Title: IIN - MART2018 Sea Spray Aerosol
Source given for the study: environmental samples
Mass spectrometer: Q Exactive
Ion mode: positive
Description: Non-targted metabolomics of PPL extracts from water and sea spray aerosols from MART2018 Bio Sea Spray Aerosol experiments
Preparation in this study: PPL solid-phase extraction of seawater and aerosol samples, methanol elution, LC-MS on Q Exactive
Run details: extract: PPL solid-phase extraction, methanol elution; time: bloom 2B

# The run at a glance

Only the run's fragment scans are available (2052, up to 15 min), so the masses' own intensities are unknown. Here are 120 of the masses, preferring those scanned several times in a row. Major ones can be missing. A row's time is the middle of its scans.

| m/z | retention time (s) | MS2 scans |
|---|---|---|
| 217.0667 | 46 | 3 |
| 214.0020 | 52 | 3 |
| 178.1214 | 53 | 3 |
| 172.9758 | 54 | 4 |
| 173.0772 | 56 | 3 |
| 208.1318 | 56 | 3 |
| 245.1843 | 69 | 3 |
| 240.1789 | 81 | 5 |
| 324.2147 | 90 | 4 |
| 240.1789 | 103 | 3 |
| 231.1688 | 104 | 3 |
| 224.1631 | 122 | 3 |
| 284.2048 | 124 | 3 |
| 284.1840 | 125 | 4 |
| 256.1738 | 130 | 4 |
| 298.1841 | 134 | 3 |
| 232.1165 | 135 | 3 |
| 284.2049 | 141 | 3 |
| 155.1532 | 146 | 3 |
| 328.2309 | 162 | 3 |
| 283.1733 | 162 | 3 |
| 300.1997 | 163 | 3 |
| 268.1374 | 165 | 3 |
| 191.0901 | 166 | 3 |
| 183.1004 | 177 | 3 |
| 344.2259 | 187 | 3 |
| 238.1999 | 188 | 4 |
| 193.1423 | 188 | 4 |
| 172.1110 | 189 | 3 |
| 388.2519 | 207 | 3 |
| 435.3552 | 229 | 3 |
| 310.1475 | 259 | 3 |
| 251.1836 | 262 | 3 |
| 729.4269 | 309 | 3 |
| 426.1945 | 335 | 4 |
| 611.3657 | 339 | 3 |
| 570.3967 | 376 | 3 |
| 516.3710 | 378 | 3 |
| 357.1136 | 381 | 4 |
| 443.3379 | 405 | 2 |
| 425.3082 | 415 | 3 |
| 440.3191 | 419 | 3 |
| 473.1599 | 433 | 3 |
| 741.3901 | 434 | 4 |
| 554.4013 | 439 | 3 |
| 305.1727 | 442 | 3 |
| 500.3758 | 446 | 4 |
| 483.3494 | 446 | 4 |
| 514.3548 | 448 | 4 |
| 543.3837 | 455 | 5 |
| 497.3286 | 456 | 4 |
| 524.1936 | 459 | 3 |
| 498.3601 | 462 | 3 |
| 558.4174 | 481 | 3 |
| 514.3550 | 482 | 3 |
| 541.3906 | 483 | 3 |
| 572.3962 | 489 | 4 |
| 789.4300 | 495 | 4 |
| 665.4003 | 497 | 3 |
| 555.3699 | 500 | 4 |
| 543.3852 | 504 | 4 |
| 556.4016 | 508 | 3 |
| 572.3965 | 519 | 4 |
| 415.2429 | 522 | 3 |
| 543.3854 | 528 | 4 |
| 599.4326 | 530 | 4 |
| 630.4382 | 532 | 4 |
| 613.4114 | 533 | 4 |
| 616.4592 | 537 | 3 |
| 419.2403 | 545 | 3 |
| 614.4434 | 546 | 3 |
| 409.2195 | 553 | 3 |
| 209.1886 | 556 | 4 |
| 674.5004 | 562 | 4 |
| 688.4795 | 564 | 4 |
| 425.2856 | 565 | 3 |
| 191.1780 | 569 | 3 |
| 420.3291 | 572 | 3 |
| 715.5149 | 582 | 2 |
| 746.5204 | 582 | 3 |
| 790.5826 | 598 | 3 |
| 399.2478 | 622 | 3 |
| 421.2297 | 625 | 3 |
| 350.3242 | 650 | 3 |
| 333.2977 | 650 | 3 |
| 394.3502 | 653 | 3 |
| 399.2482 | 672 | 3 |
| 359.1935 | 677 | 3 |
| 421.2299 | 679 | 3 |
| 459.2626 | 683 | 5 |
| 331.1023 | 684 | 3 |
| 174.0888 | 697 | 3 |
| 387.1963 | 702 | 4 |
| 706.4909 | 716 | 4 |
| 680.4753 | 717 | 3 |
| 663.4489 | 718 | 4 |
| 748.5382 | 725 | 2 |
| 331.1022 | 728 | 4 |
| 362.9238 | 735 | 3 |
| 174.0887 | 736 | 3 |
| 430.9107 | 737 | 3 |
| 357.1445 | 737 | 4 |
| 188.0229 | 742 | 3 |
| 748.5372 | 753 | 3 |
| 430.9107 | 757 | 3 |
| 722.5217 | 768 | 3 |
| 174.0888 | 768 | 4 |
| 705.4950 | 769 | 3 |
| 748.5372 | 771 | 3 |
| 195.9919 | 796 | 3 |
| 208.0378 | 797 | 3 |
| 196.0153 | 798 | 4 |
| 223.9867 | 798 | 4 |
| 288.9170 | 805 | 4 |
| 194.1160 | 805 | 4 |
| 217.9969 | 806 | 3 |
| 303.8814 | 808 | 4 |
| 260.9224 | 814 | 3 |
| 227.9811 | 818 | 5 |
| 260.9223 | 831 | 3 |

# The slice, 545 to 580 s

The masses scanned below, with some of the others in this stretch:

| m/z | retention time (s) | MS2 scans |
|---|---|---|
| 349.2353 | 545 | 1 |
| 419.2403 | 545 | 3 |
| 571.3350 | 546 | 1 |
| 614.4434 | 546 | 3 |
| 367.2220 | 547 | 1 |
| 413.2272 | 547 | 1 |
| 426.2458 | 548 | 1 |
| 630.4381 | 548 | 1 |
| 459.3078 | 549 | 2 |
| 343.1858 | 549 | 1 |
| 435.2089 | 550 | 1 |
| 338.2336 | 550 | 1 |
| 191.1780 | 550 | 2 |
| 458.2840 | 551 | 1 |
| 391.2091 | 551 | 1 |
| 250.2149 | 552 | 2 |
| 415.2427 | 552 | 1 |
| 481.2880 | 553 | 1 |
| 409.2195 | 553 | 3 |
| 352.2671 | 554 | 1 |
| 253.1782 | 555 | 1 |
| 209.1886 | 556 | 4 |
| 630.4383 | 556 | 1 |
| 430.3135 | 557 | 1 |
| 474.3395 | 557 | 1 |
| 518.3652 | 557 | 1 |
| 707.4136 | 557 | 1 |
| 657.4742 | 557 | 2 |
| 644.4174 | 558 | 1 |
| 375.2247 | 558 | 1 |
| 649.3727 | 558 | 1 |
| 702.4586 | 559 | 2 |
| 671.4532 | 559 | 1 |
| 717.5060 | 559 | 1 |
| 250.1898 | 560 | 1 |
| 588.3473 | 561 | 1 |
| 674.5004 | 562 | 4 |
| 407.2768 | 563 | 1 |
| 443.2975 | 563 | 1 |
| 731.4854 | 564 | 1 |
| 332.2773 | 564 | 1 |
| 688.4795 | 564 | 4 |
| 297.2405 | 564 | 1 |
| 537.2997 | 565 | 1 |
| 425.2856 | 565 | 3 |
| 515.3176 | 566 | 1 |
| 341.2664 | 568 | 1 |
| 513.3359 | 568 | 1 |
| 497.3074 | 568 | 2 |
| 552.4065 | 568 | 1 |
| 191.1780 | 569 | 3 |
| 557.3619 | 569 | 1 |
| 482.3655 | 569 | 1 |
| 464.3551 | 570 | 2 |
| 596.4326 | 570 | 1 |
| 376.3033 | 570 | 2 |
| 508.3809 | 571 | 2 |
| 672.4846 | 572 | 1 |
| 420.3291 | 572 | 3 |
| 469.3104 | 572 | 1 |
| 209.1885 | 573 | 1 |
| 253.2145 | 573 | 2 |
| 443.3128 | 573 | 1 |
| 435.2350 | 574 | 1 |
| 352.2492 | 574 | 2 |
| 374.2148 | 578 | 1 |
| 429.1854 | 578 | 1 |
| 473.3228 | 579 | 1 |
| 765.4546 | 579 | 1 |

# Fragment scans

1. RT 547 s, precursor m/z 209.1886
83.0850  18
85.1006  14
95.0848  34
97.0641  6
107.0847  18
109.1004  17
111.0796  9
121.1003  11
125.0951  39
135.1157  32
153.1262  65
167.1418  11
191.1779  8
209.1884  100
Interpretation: The ion is C14H25O+.
Peak formulas, by exact mass:
- 209.1884: C14H25O+ precursor
- 191.1779: C14H23+
- 167.1418: C11H19O+
- 153.1262: C10H17O+
- 135.1157: C10H15+
- 125.0951: C8H13O+
- 121.1003: C9H13+
- 111.0796: C7H11O+
- 109.1004: C8H13+
- 107.0847: C8H11+
- 97.0641: C6H9O+
- 95.0848: C7H11+
- 85.1006: C6H13+
- 83.0850: C6H11+

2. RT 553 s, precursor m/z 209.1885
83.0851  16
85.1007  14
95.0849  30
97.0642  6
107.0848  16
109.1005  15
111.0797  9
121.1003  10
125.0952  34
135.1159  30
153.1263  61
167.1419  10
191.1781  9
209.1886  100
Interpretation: The ion is C14H25O+.
Peak formulas, by exact mass:
- 209.1886: C14H25O+ precursor
- 191.1781: C14H23+
- 167.1419: C11H19O+
- 153.1263: C10H17O+
- 135.1159: C10H15+
- 125.0952: C8H13O+
- 121.1003: C9H13+
- 111.0797: C7H11O+
- 109.1005: C8H13+
- 107.0848: C8H11+
- 97.0642: C6H9O+
- 95.0849: C7H11+
- 85.1007: C6H13+
- 83.0851: C6H11+

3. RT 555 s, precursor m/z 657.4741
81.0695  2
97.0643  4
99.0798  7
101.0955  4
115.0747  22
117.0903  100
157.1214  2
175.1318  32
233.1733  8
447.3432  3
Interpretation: Likely PPG (11), CC(O)COC(C)COC(C)COC(C)COC(C)COC(C)COC(C)COC(C)COC(C)COC(C)COC(C)CO (C33H68O12, [M+H]+). Class: Organooxygen compounds.
Peak formulas, by exact mass:
- 233.1733: C12H25O4+
- 175.1318: C9H19O3+
- 117.0903: C6H13O2+
- 115.0747: C6H11O2+
- 101.0955: C6H13O+
- 99.0798: C6H11O+
- 97.0643: C6H9O+
Chance of each structure for C33H68O12 [M+H]+:
- PPG (11), CC(O)COC(C)COC(C)COC(C)COC(C)COC(C)COC(C)COC(C)COC(C)COC(C)COC(C)CO 89%
- not listed 11%

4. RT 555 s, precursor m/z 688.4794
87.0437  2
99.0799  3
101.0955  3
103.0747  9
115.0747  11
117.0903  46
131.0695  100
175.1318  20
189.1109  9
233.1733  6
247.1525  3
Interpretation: Ion C33H70NO13+, likely [M+NH4]+ of C33H66O13; structure open.
Peak formulas, by exact mass:
- 233.1733: C12H25O4+
- 189.1109: C9H17O4+
- 175.1318: C9H19O3+
- 131.0695: C6H11O3+
- 117.0903: C6H13O2+
- 115.0747: C6H11O2+
- 103.0747: C5H11O2+
Chance of each structure for C33H66O13 [M+NH4]+:
- CC(O)COC(C)COC(C)COC(C)COC(C)COC(C)COC(C)COC(C)COC(C)COC(C)COC(C)C(=O)O (in silico) 12%
- CC(O)COC(C)COC(C)COC(C)COC(C)COC(C)COC(C)COC(C)COC(C)COC(C)COCCC(=O)O 6%
- not listed 82%

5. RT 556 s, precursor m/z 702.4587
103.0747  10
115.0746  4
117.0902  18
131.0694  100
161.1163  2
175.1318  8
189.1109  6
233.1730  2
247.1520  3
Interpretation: Ion C33H68NO14+, likely [M+NH4]+ of C33H64O14; structure open. Class: Carboxylic acids and derivatives.
Peak formulas, by exact mass:
- 189.1109: C9H17O4+
- 175.1318: C9H19O3+
- 131.0694: C6H11O3+
- 117.0902: C6H13O2+
- 115.0746: C6H11O2+
- 103.0747: C5H11O2+

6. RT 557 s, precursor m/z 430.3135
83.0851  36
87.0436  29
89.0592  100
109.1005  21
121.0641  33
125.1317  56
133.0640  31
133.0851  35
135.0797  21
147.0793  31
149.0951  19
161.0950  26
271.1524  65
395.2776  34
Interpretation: Ion C23H44NO6+, likely [M+NH4]+ of C23H40O6; structure open. This scan alone may not settle the call.
Peak formulas, by exact mass:
- 395.2776: C23H39O5+
- 271.1524: C14H23O5+
- 161.0950: C11H13O+
- 149.0951: C10H13O+
- 147.0793: C10H11O+
- 135.0797: C9H11O+
- 133.0640: C9H9O+
- 125.1317: C9H17+
- 121.0641: C8H9O+
- 109.1005: C8H13+
- 87.0436: C4H7O2+
- 83.0851: C6H11+

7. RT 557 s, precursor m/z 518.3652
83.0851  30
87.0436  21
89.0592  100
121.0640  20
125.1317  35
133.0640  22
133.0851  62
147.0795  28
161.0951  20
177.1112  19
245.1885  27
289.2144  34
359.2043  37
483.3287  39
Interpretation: Ion C27H52NO8+, likely [M+NH4]+ of C27H48O8; structure open.
Peak formulas, by exact mass:
- 483.3287: C27H47O7+
- 359.2043: C18H31O7+
- 245.1885: C17H25O+
- 161.0951: C11H13O+
- 147.0795: C10H11O+
- 133.0640: C9H9O+
- 125.1317: C9H17+
- 121.0640: C8H9O+
- 87.0436: C4H7O2+
- 83.0851: C6H11+

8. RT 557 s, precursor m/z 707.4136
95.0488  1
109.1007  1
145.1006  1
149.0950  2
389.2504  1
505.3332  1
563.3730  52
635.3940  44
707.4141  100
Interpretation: Comes out with scan 5, and together they fit one molecule, C33H64O14, as [M+NH4]+ there and [M+Na]+ here. That would make the ion C33H64NaO14+.
Peak formulas, by exact mass:
- 707.4141: C33H64NaO14+ precursor
- 635.3940: C30H60NaO12+
- 563.3730: C27H56NaO10+

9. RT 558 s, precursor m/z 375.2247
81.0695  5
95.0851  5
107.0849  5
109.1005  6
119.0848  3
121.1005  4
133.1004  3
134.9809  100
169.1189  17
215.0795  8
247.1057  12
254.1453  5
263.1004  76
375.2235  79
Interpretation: Fragments with one fitting formula: 109.1005 C8H13+, 95.0851 C7H11+.

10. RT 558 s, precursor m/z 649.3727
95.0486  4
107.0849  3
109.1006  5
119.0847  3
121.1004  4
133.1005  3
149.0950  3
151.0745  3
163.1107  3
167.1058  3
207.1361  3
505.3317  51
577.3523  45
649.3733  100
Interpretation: Best ion formula, uncertain: C30H58NaO13+.
Peak formulas, by exact mass:
- 649.3733: C30H58NaO13+ precursor
- 577.3523: C27H54NaO11+
- 505.3317: C24H50NaO9+
- 207.1361: C13H19O2+
- 167.1058: C10H15O2+
- 163.1107: C11H15O+
- 151.0745: C9H11O2+
- 149.0950: C10H13O+
- 133.1005: C10H13+
- 121.1004: C9H13+
- 119.0847: C9H11+
- 109.1006: C8H13+
- 107.0849: C8H11+
- 95.0486: C6H7O+

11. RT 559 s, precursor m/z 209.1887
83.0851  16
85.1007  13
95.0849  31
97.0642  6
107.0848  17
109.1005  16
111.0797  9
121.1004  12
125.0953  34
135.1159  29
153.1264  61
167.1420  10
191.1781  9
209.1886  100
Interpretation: The ion is C14H25O+.
Peak formulas, by exact mass:
- 209.1886: C14H25O+ precursor
- 191.1781: C14H23+
- 167.1420: C11H19O+
- 153.1264: C10H17O+
- 135.1159: C10H15+
- 125.0953: C8H13O+
- 121.1004: C9H13+
- 111.0797: C7H11O+
- 109.1005: C8H13+
- 107.0848: C8H11+
- 97.0642: C6H9O+
- 95.0849: C7H11+
- 85.1007: C6H13+
- 83.0851: C6H11+

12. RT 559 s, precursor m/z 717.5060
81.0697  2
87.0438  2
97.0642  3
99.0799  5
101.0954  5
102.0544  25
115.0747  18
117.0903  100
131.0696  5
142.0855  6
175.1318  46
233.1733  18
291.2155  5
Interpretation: Fragments with one fitting formula: 142.0855 C7H12NO2+, 131.0696 C6H11O3+, 117.0903 C6H13O2+, 115.0747 C6H11O2+, 102.0544 C4H8NO2+, 101.0954 C6H13O+, 99.0799 C6H11O+.

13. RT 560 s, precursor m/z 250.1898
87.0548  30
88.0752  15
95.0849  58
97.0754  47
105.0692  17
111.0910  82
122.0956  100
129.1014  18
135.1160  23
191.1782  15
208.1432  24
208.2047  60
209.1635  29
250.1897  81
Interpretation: Mass differences fit C3H6 to 208.1432. Fragments with one fitting formula: 135.1160 C10H15+, 129.1014 C6H13N2O+, 122.0956 C8H12N+, 111.0910 C6H11N2+, 105.0692 C8H9+, 97.0754 C5H9N2+, 95.0849 C7H11+, 88.0752 C4H10NO+, 87.0548 C3H7N2O+.

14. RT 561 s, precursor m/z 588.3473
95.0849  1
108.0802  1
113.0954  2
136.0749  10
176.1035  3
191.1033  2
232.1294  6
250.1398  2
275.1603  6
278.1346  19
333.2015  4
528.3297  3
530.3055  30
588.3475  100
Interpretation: Ion C31H51NNaO8+, likely [M+Na]+ of C31H51NO8; structure open. Class: Prenol lipids.
Peak formulas, by exact mass:
- 588.3475: C31H51NNaO8+ precursor
- 530.3055: C28H45NNaO7+
- 528.3297: C31H46NO6+
- 333.2015: C18H30NaO4+
- 278.1346: C13H21NNaO4+
- 275.1603: C15H24NaO3+
- 250.1398: C12H21NNaO3+
- 232.1294: C12H19NNaO2+
- 191.1033: C10H16NaO2+
- 176.1035: C9H15NNaO+
- 136.0749: C8H10NO+
- 113.0954: C7H13O+
- 108.0802: C7H10N+
- 95.0849: C7H11+
Chance of each structure for C31H51NO8 [M+Na]+:
- CCNC(=O)OC1C=CC(C)C(C(C)=CC=CC(C)CC2OC2C(C)C(O)CC)OC(=O)CC(O)CCC1(C)O 7%
- CCC(O)C(C)C1OC1CC(C)C=CC=C(C)C1OC(=O)CC(O)CCC(C)(O)C(OC(=O)N(C)C)C=CC1C 6%
- CCC(O)C(C)C1OC1CC(C)(O)C=CC=C(C)C1C(C)C=CC(OC(C)=O)C(C)(O)CCC(O)CC(=O)N1C 4%
- not listed 83%

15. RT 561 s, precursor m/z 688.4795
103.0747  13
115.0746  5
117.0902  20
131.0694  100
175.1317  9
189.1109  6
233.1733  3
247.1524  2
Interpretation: Ion C33H70NO13+, likely [M+NH4]+ of C33H66O13; structure open.
Peak formulas, by exact mass:
- 189.1109: C9H17O4+
- 175.1317: C9H19O3+
- 131.0694: C6H11O3+
- 117.0902: C6H13O2+
- 115.0746: C6H11O2+
- 103.0747: C5H11O2+
Chance of each structure for C33H66O13 [M+NH4]+:
- CC(O)COC(C)COC(C)COC(C)COC(C)COC(C)COC(C)COC(C)COC(C)COC(C)COC(C)C(=O)O (in silico) 12%
- CC(O)COC(C)COC(C)COC(C)COC(C)COC(C)COC(C)COC(C)COC(C)COC(C)COCCC(=O)O 6%
- not listed 82%

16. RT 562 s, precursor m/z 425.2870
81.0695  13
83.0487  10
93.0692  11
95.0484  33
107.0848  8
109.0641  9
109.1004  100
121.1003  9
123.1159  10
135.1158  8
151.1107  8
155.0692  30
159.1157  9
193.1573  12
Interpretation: The ion is C24H41O6+.
Peak formulas, by exact mass:
- 193.1573: C13H21O+
- 159.1157: C12H15+
- 155.0692: C8H11O3+
- 151.1107: C10H15O+
- 135.1158: C10H15+
- 123.1159: C9H15+
- 121.1003: C9H13+
- 109.1004: C8H13+
- 109.0641: C7H9O+
- 107.0848: C8H11+
- 95.0484: C6H7O+
- 93.0692: C7H9+
- 83.0487: C5H7O+
- 81.0695: C6H9+

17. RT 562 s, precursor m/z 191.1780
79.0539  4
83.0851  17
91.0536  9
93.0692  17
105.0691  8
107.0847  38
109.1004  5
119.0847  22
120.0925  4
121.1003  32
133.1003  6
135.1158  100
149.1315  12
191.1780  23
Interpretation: The ion is C14H23+. Possibly formed in the source.
Peak formulas, by exact mass:
- 191.1780: C14H23+ precursor
- 149.1315: C11H17+
- 135.1158: C10H15+
- 133.1003: C10H13+
- 121.1003: C9H13+
- 119.0847: C9H11+
- 109.1004: C8H13+
- 107.0847: C8H11+
- 105.0691: C8H9+
- 93.0692: C7H9+
- 91.0536: C7H7+
- 83.0851: C6H11+
- 79.0539: C6H7+

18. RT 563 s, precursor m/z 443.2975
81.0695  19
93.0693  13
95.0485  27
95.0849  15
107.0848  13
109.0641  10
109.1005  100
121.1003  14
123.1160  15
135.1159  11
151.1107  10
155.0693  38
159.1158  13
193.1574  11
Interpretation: Best ion formula, uncertain: C24H43O7+.
Peak formulas, by exact mass:
- 193.1574: C13H21O+
- 159.1158: C12H15+
- 155.0693: C8H11O3+
- 151.1107: C10H15O+
- 135.1159: C10H15+
- 123.1160: C9H15+
- 121.1003: C9H13+
- 109.1005: C8H13+
- 109.0641: C7H9O+
- 107.0848: C8H11+
- 95.0849: C7H11+
- 95.0485: C6H7O+
- 93.0693: C7H9+
- 81.0695: C6H9+

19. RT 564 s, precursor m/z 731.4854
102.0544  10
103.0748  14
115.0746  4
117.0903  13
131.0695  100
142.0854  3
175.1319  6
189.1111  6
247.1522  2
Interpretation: Fragments with one fitting formula: 131.0695 C6H11O3+, 117.0903 C6H13O2+, 103.0748 C5H11O2+, 102.0544 C4H8NO2+. Formula candidates: C34H71N2O14+ 0.08.

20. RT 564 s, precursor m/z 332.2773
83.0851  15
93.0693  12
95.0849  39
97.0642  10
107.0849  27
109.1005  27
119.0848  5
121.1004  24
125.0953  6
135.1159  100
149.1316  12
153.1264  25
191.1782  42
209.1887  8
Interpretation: Ion C18H38NO4+, likely [M+NH4]+ of C18H34O4; structure open.
Peak formulas, by exact mass:
- 153.1264: C10H17O+
- 149.1316: C11H17+
- 135.1159: C10H15+
- 125.0953: C8H13O+
- 121.1004: C9H13+
- 119.0848: C9H11+
- 109.1005: C8H13+
- 107.0849: C8H11+
- 97.0642: C6H9O+
- 95.0849: C7H11+
- 93.0693: C7H9+
- 83.0851: C6H11+
Chance of each structure for C18H34O4 [M+NH4]+:
- CC(C)CC(C)(C#CC(C)(CC(C)C)OCCO)OCCO 29%
- not listed 71%

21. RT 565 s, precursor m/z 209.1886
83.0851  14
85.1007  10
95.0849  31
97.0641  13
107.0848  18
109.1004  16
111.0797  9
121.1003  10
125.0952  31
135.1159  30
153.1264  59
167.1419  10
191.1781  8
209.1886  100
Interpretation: The ion is C14H25O+.
Peak formulas, by exact mass:
- 209.1886: C14H25O+ precursor
- 191.1781: C14H23+
- 167.1419: C11H19O+
- 153.1264: C10H17O+
- 135.1159: C10H15+
- 125.0952: C8H13O+
- 121.1003: C9H13+
- 111.0797: C7H11O+
- 109.1004: C8H13+
- 107.0848: C8H11+
- 97.0641: C6H9O+
- 95.0849: C7H11+
- 85.1007: C6H13+
- 83.0851: C6H11+

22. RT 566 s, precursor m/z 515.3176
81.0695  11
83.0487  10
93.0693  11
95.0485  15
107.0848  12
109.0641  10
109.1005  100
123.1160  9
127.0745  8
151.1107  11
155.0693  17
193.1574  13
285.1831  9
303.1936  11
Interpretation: Best ion formula, uncertain: C27H47O9+. This ion alone may not settle the call.
Peak formulas, by exact mass:
- 193.1574: C13H21O+
- 155.0693: C8H11O3+
- 151.1107: C10H15O+
- 127.0745: C7H11O2+
- 123.1160: C9H15+
- 109.1005: C8H13+
- 109.0641: C7H9O+
- 107.0848: C8H11+
- 95.0485: C6H7O+
- 93.0693: C7H9+
- 83.0487: C5H7O+
- 81.0695: C6H9+

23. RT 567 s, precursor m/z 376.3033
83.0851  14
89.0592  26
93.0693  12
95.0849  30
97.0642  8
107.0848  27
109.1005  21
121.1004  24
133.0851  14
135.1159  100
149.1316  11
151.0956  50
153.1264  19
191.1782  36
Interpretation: Ion C20H42NO5+, likely [M+NH4]+ of C20H38O5; structure open.
Peak formulas, by exact mass:
- 191.1782: C14H23+
- 153.1264: C10H17O+
- 151.0956: C6H15O4+
- 149.1316: C11H17+
- 135.1159: C10H15+
- 121.1004: C9H13+
- 109.1005: C8H13+
- 107.0848: C8H11+
- 97.0642: C6H9O+
- 95.0849: C7H11+
- 93.0693: C7H9+
- 83.0851: C6H11+

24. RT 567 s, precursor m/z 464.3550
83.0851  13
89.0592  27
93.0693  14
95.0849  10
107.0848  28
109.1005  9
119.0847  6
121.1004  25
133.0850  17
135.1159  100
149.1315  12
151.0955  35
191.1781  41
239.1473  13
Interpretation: Ion C24H50NO7+, likely [M+NH4]+ of C24H46O7; structure open.
Peak formulas, by exact mass:
- 239.1473: C10H23O6+
- 191.1781: C14H23+
- 151.0955: C6H15O4+
- 149.1315: C11H17+
- 135.1159: C10H15+
- 121.1004: C9H13+
- 119.0847: C9H11+
- 109.1005: C8H13+
- 107.0848: C8H11+
- 95.0849: C7H11+
- 93.0693: C7H9+
- 83.0851: C6H11+

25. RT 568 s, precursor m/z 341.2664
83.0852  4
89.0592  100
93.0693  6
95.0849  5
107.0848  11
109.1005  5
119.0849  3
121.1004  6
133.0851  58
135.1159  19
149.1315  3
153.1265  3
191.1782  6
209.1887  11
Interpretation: Appears at about the same time as scan 23, and together they fit one molecule, C20H38O5, as [M+NH4]+ there and [M+H-H2O]+ here. From this scan alone: [M+H]+ of C20H36O4; a weak lead is 3-[(Z)-tetradec-9-enoyl]oxyhexanoic acid, CCCCC=CCCCCCCCC(=O)OC(CCC)CC(=O)O or something close to it.
Peak formulas, by exact mass:
- 209.1887: C14H25O+
- 191.1782: C14H23+
- 135.1159: C10H15+
- 121.1004: C9H13+
- 109.1005: C8H13+
- 107.0848: C8H11+
- 95.0849: C7H11+
- 93.0693: C7H9+
- 83.0852: C6H11+
Chance of each structure for C20H36O4 [M+H]+:
- 3-[(Z)-tetradec-9-enoyl]oxyhexanoic acid, CCCCC=CCCCCCCCC(=O)OC(CCC)CC(=O)O 20%
- not listed 80%

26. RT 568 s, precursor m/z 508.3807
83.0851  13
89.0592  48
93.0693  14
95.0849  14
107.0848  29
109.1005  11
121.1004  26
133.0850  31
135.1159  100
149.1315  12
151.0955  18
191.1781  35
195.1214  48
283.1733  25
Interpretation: Ion C26H54NO8+, likely [M+NH4]+ of C26H50O8; structure open.
Peak formulas, by exact mass:
- 283.1733: C12H27O7+
- 195.1214: C8H19O5+
- 191.1781: C14H23+
- 151.0955: C6H15O4+
- 149.1315: C11H17+
- 135.1159: C10H15+
- 133.0850: C6H13O3+
- 121.1004: C9H13+
- 109.1005: C8H13+
- 107.0848: C8H11+
- 95.0849: C7H11+
- 93.0693: C7H9+
- 89.0592: C4H9O2+
- 83.0851: C6H11+

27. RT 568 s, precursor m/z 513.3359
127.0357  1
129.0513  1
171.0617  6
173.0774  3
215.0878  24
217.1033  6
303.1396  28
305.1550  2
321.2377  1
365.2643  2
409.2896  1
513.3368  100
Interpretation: Elutes with scan 26, and together they fit one molecule, C26H50O8, as [M+NH4]+ there and [M+Na]+ here. That would make the ion C26H50NaO8+.
Peak formulas, by exact mass:
- 513.3368: C26H50NaO8+ precursor
- 409.2896: C22H42NaO5+
- 365.2643: C20H38NaO4+
- 305.1550: C12H26NaO7+
- 303.1396: C12H24NaO7+
- 217.1033: C8H18NaO5+
- 215.0878: C8H16NaO5+
- 173.0774: C6H14NaO4+
- 171.0617: C6H12NaO4+

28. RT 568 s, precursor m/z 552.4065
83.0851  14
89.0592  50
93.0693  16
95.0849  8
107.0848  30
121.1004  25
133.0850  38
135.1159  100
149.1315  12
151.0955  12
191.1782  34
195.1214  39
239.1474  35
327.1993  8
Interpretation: Best ion formula, uncertain: C28H58NO9+.
Peak formulas, by exact mass:
- 327.1993: C14H31O8+
- 239.1474: C10H23O6+
- 195.1214: C8H19O5+
- 191.1782: C14H23+
- 151.0955: C6H15O4+
- 149.1315: C11H17+
- 135.1159: C10H15+
- 133.0850: C6H13O3+
- 121.1004: C9H13+
- 107.0848: C8H11+
- 95.0849: C7H11+
- 93.0693: C7H9+
- 89.0592: C4H9O2+
- 83.0851: C6H11+

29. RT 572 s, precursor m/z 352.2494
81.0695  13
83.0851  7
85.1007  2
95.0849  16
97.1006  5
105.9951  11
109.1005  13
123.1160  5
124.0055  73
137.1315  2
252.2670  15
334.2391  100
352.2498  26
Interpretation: Ion C17H38NO4S+, likely [M+H]+ of C17H37NO4S; structure open.
Peak formulas, by exact mass:
- 352.2498: C17H38NO4S+ precursor
- 334.2391: C17H36NO3S+
- 252.2670: C17H34N+
- 124.0055: C2H6NO3S+
- 123.1160: C9H15+
- 109.1005: C8H13+
- 105.9951: C2H4NO2S+
- 97.1006: C7H13+
- 95.0849: C7H11+
- 83.0851: C6H11+
- 81.0695: C6H9+

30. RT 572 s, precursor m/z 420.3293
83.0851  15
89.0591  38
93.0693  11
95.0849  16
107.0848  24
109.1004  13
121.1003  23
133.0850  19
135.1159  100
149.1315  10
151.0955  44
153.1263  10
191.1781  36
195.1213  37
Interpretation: Ion C22H46NO6+, likely [M+NH4]+ of C22H42O6; structure open.
Peak formulas, by exact mass:
- 195.1213: C8H19O5+
- 191.1781: C14H23+
- 153.1263: C10H17O+
- 151.0955: C6H15O4+
- 149.1315: C11H17+
- 135.1159: C10H15+
- 121.1003: C9H13+
- 109.1004: C8H13+
- 107.0848: C8H11+
- 95.0849: C7H11+
- 93.0693: C7H9+
- 83.0851: C6H11+

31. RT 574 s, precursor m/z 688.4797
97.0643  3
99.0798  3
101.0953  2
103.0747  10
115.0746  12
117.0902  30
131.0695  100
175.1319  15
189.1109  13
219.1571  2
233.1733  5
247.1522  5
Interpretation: Ion C33H70NO13+, likely [M+NH4]+ of C33H66O13; structure open.
Peak formulas, by exact mass:
- 247.1522: C12H23O5+
- 233.1733: C12H25O4+
- 189.1109: C9H17O4+
- 175.1319: C9H19O3+
- 131.0695: C6H11O3+
- 117.0902: C6H13O2+
- 115.0746: C6H11O2+
- 103.0747: C5H11O2+
Chance of each structure for C33H66O13 [M+NH4]+:
- CC(O)COC(C)COC(C)COC(C)COC(C)COC(C)COC(C)COC(C)COC(C)COC(C)COC(C)C(=O)O (in silico) 12%
- CC(O)COC(C)COC(C)COC(C)COC(C)COC(C)COC(C)COC(C)COC(C)COC(C)COCCC(=O)O 6%
- not listed 82%

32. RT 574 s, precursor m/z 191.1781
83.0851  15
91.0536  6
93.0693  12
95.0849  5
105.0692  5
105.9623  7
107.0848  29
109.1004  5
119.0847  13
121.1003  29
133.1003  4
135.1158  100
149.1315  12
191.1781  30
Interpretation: The ion is C14H23+.
Peak formulas, by exact mass:
- 191.1781: C14H23+ precursor
- 149.1315: C11H17+
- 135.1158: C10H15+
- 133.1003: C10H13+
- 121.1003: C9H13+
- 119.0847: C9H11+
- 109.1004: C8H13+
- 107.0848: C8H11+
- 105.0692: C8H9+
- 95.0849: C7H11+
- 93.0693: C7H9+
- 91.0536: C7H7+
- 83.0851: C6H11+

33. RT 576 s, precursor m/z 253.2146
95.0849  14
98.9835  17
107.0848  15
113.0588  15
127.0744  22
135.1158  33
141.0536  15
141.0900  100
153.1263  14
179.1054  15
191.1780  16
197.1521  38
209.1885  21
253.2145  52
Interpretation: The ion is C16H29O2+.
Peak formulas, by exact mass:
- 253.2145: C16H29O2+ precursor
- 209.1885: C14H25O+
- 197.1521: C12H21O2+
- 191.1780: C14H23+
- 153.1263: C10H17O+
- 141.0900: C8H13O2+
- 135.1158: C10H15+
- 127.0744: C7H11O2+
- 113.0588: C6H9O2+
- 107.0848: C8H11+
- 95.0849: C7H11+

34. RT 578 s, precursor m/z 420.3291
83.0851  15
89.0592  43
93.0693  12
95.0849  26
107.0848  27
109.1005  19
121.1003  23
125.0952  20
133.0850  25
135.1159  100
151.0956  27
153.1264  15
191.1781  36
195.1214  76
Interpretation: Ion C22H46NO6+, likely [M+NH4]+ of C22H42O6; structure open.
Peak formulas, by exact mass:
- 195.1214: C8H19O5+
- 191.1781: C14H23+
- 153.1264: C10H17O+
- 151.0956: C6H15O4+
- 135.1159: C10H15+
- 125.0952: C8H13O+
- 121.1003: C9H13+
- 109.1005: C8H13+
- 107.0848: C8H11+
- 95.0849: C7H11+
- 93.0693: C7H9+
- 83.0851: C6H11+

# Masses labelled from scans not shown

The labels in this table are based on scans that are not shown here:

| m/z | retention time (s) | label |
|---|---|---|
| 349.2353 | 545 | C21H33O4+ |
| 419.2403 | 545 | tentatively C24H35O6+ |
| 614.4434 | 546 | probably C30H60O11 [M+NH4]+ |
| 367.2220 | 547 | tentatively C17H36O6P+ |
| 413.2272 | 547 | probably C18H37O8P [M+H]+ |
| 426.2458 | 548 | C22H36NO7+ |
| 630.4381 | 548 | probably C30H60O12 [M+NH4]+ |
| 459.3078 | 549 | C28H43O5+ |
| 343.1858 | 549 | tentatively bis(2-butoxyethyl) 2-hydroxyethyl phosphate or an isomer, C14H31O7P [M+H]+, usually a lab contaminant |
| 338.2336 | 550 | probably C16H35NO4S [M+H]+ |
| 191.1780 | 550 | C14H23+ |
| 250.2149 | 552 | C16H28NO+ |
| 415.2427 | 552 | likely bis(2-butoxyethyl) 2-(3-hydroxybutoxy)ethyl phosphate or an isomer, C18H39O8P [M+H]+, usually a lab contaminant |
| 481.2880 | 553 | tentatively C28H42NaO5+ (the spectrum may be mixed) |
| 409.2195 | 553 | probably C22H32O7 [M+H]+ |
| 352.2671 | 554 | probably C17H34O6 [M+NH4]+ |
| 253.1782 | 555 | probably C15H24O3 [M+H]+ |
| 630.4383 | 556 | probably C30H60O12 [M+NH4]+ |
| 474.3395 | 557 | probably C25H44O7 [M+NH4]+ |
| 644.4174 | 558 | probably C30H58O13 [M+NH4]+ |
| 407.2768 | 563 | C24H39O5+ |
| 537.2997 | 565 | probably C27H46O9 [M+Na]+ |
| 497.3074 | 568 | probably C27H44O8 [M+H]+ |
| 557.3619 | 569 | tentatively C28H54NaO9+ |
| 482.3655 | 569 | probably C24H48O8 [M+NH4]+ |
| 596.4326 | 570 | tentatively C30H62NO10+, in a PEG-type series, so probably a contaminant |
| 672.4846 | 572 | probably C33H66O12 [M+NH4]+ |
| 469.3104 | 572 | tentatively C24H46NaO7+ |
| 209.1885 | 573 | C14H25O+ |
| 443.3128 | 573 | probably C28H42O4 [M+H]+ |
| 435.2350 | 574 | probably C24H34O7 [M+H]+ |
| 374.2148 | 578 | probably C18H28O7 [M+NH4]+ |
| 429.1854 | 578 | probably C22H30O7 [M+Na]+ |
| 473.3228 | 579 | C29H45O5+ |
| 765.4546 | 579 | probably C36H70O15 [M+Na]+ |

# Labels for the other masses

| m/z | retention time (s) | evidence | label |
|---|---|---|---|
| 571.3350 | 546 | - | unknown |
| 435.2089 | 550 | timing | probably [M+Na]+ of the molecule that gives 413.2272 (C18H37O8P) |
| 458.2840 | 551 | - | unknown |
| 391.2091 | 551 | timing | probably [M+H-H2O]+ of the molecule that gives 409.2195 (C22H32O7) |
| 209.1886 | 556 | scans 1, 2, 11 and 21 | C14H25O+ |
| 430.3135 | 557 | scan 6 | probably C23H40O6 [M+NH4]+ |
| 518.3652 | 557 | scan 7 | probably C27H48O8 [M+NH4]+ |
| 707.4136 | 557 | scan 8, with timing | probably [M+Na]+ of the molecule that gives 702.4586 (C33H64O14) |
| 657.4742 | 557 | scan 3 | likely PPG (11), C33H68O12 [M+H]+, usually a lab contaminant |
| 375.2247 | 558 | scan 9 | unknown |
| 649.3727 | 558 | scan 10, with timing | probably [M+Na]+ of the molecule that gives 644.4174 (C30H58O13) |
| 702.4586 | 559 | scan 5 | probably C33H64O14 [M+NH4]+ |
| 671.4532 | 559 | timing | probably [M+H]+ of the molecule that gives 688.4795 (C33H66O13) |
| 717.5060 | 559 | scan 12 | unknown |
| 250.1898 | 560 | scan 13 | unknown |
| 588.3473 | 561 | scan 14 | probably C31H51NO8 [M+Na]+ |
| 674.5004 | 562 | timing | probably [M+NH4]+ of the molecule that gives 657.4742 (likely PPG (11)), usually a lab contaminant |
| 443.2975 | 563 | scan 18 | tentatively C24H43O7+ |
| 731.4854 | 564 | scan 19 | unknown |
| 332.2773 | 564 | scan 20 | probably C18H34O4 [M+NH4]+, in a PEG-type series, so probably a contaminant |
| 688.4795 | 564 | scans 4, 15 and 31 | probably C33H66O13 [M+NH4]+ |
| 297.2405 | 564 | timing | probably [M+H-H2O]+ of the molecule that gives 332.2773 (C18H34O4), in a PEG-type series, so probably a contaminant |
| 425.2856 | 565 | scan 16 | C24H41O6+ |
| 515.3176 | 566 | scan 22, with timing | probably [M+H]+ of the molecule that gives 537.2997 (C27H46O9) |
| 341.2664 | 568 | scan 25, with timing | tentatively 3-[(Z)-tetradec-9-enoyl]oxyhexanoic acid or an isomer, C20H36O4 [M+H]+, though it may just be [M+H-H2O]+ of the molecule that gives 376.3033 (C20H38O5) |
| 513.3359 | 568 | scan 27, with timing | probably [M+Na]+ of the molecule that gives 508.3809 (C26H50O8), in a PEG-type series, so probably a contaminant |
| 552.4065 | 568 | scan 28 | tentatively C28H58NO9+, in a PEG-type series, so probably a contaminant |
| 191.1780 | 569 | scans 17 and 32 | C14H23+ |
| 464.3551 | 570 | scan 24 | probably C24H46O7 [M+NH4]+, in a PEG-type series, so probably a contaminant |
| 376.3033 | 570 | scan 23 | probably C20H38O5 [M+NH4]+, in a PEG-type series, so probably a contaminant |
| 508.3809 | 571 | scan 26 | probably C26H50O8 [M+NH4]+, in a PEG-type series, so probably a contaminant |
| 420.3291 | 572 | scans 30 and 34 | probably C22H42O6 [M+NH4]+, in a PEG-type series, so probably a contaminant |
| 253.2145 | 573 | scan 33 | C16H29O2+ |
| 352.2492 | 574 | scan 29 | probably C17H37NO4S [M+H]+ |

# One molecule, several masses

- At 547 s, 2 masses probably come from one molecule, C18H37O8P: 413.2272 [M+H]+ and 435.2089 [M+Na]+.
- At 553 s, 2 masses probably come from one molecule, C22H32O7: 409.2195 [M+H]+ and 391.2091 [M+H-H2O]+.
- At 557 s, 2 masses probably come from one molecule, likely PPG (11) (C33H68O12), usually a lab contaminant: 657.4742 [M+H]+ and 674.5004 [M+NH4]+.
- At 558 s, 2 masses probably come from one molecule, C30H58O13: 644.4174 [M+NH4]+ and 649.3727 [M+Na]+.
- At 559 s, 2 masses probably come from one molecule, C33H64O14: 702.4586 [M+NH4]+ and 707.4136 [M+Na]+.
- At 564 s, 2 masses probably come from one molecule, C18H34O4, in a PEG-type series, so probably a contaminant: 332.2773 [M+NH4]+ and 297.2405 [M+H-H2O]+.
- At 564 s, 2 masses probably come from one molecule, C33H66O13: 688.4795 [M+NH4]+ and 671.4532 [M+H]+.
- At 565 s, 2 masses probably come from one molecule, C27H46O9: 537.2997 [M+Na]+ and 515.3176 [M+H]+.
- At 571 s, 2 masses probably come from one molecule, C26H50O8, in a PEG-type series, so probably a contaminant: 508.3809 [M+NH4]+ and 513.3359 [M+Na]+.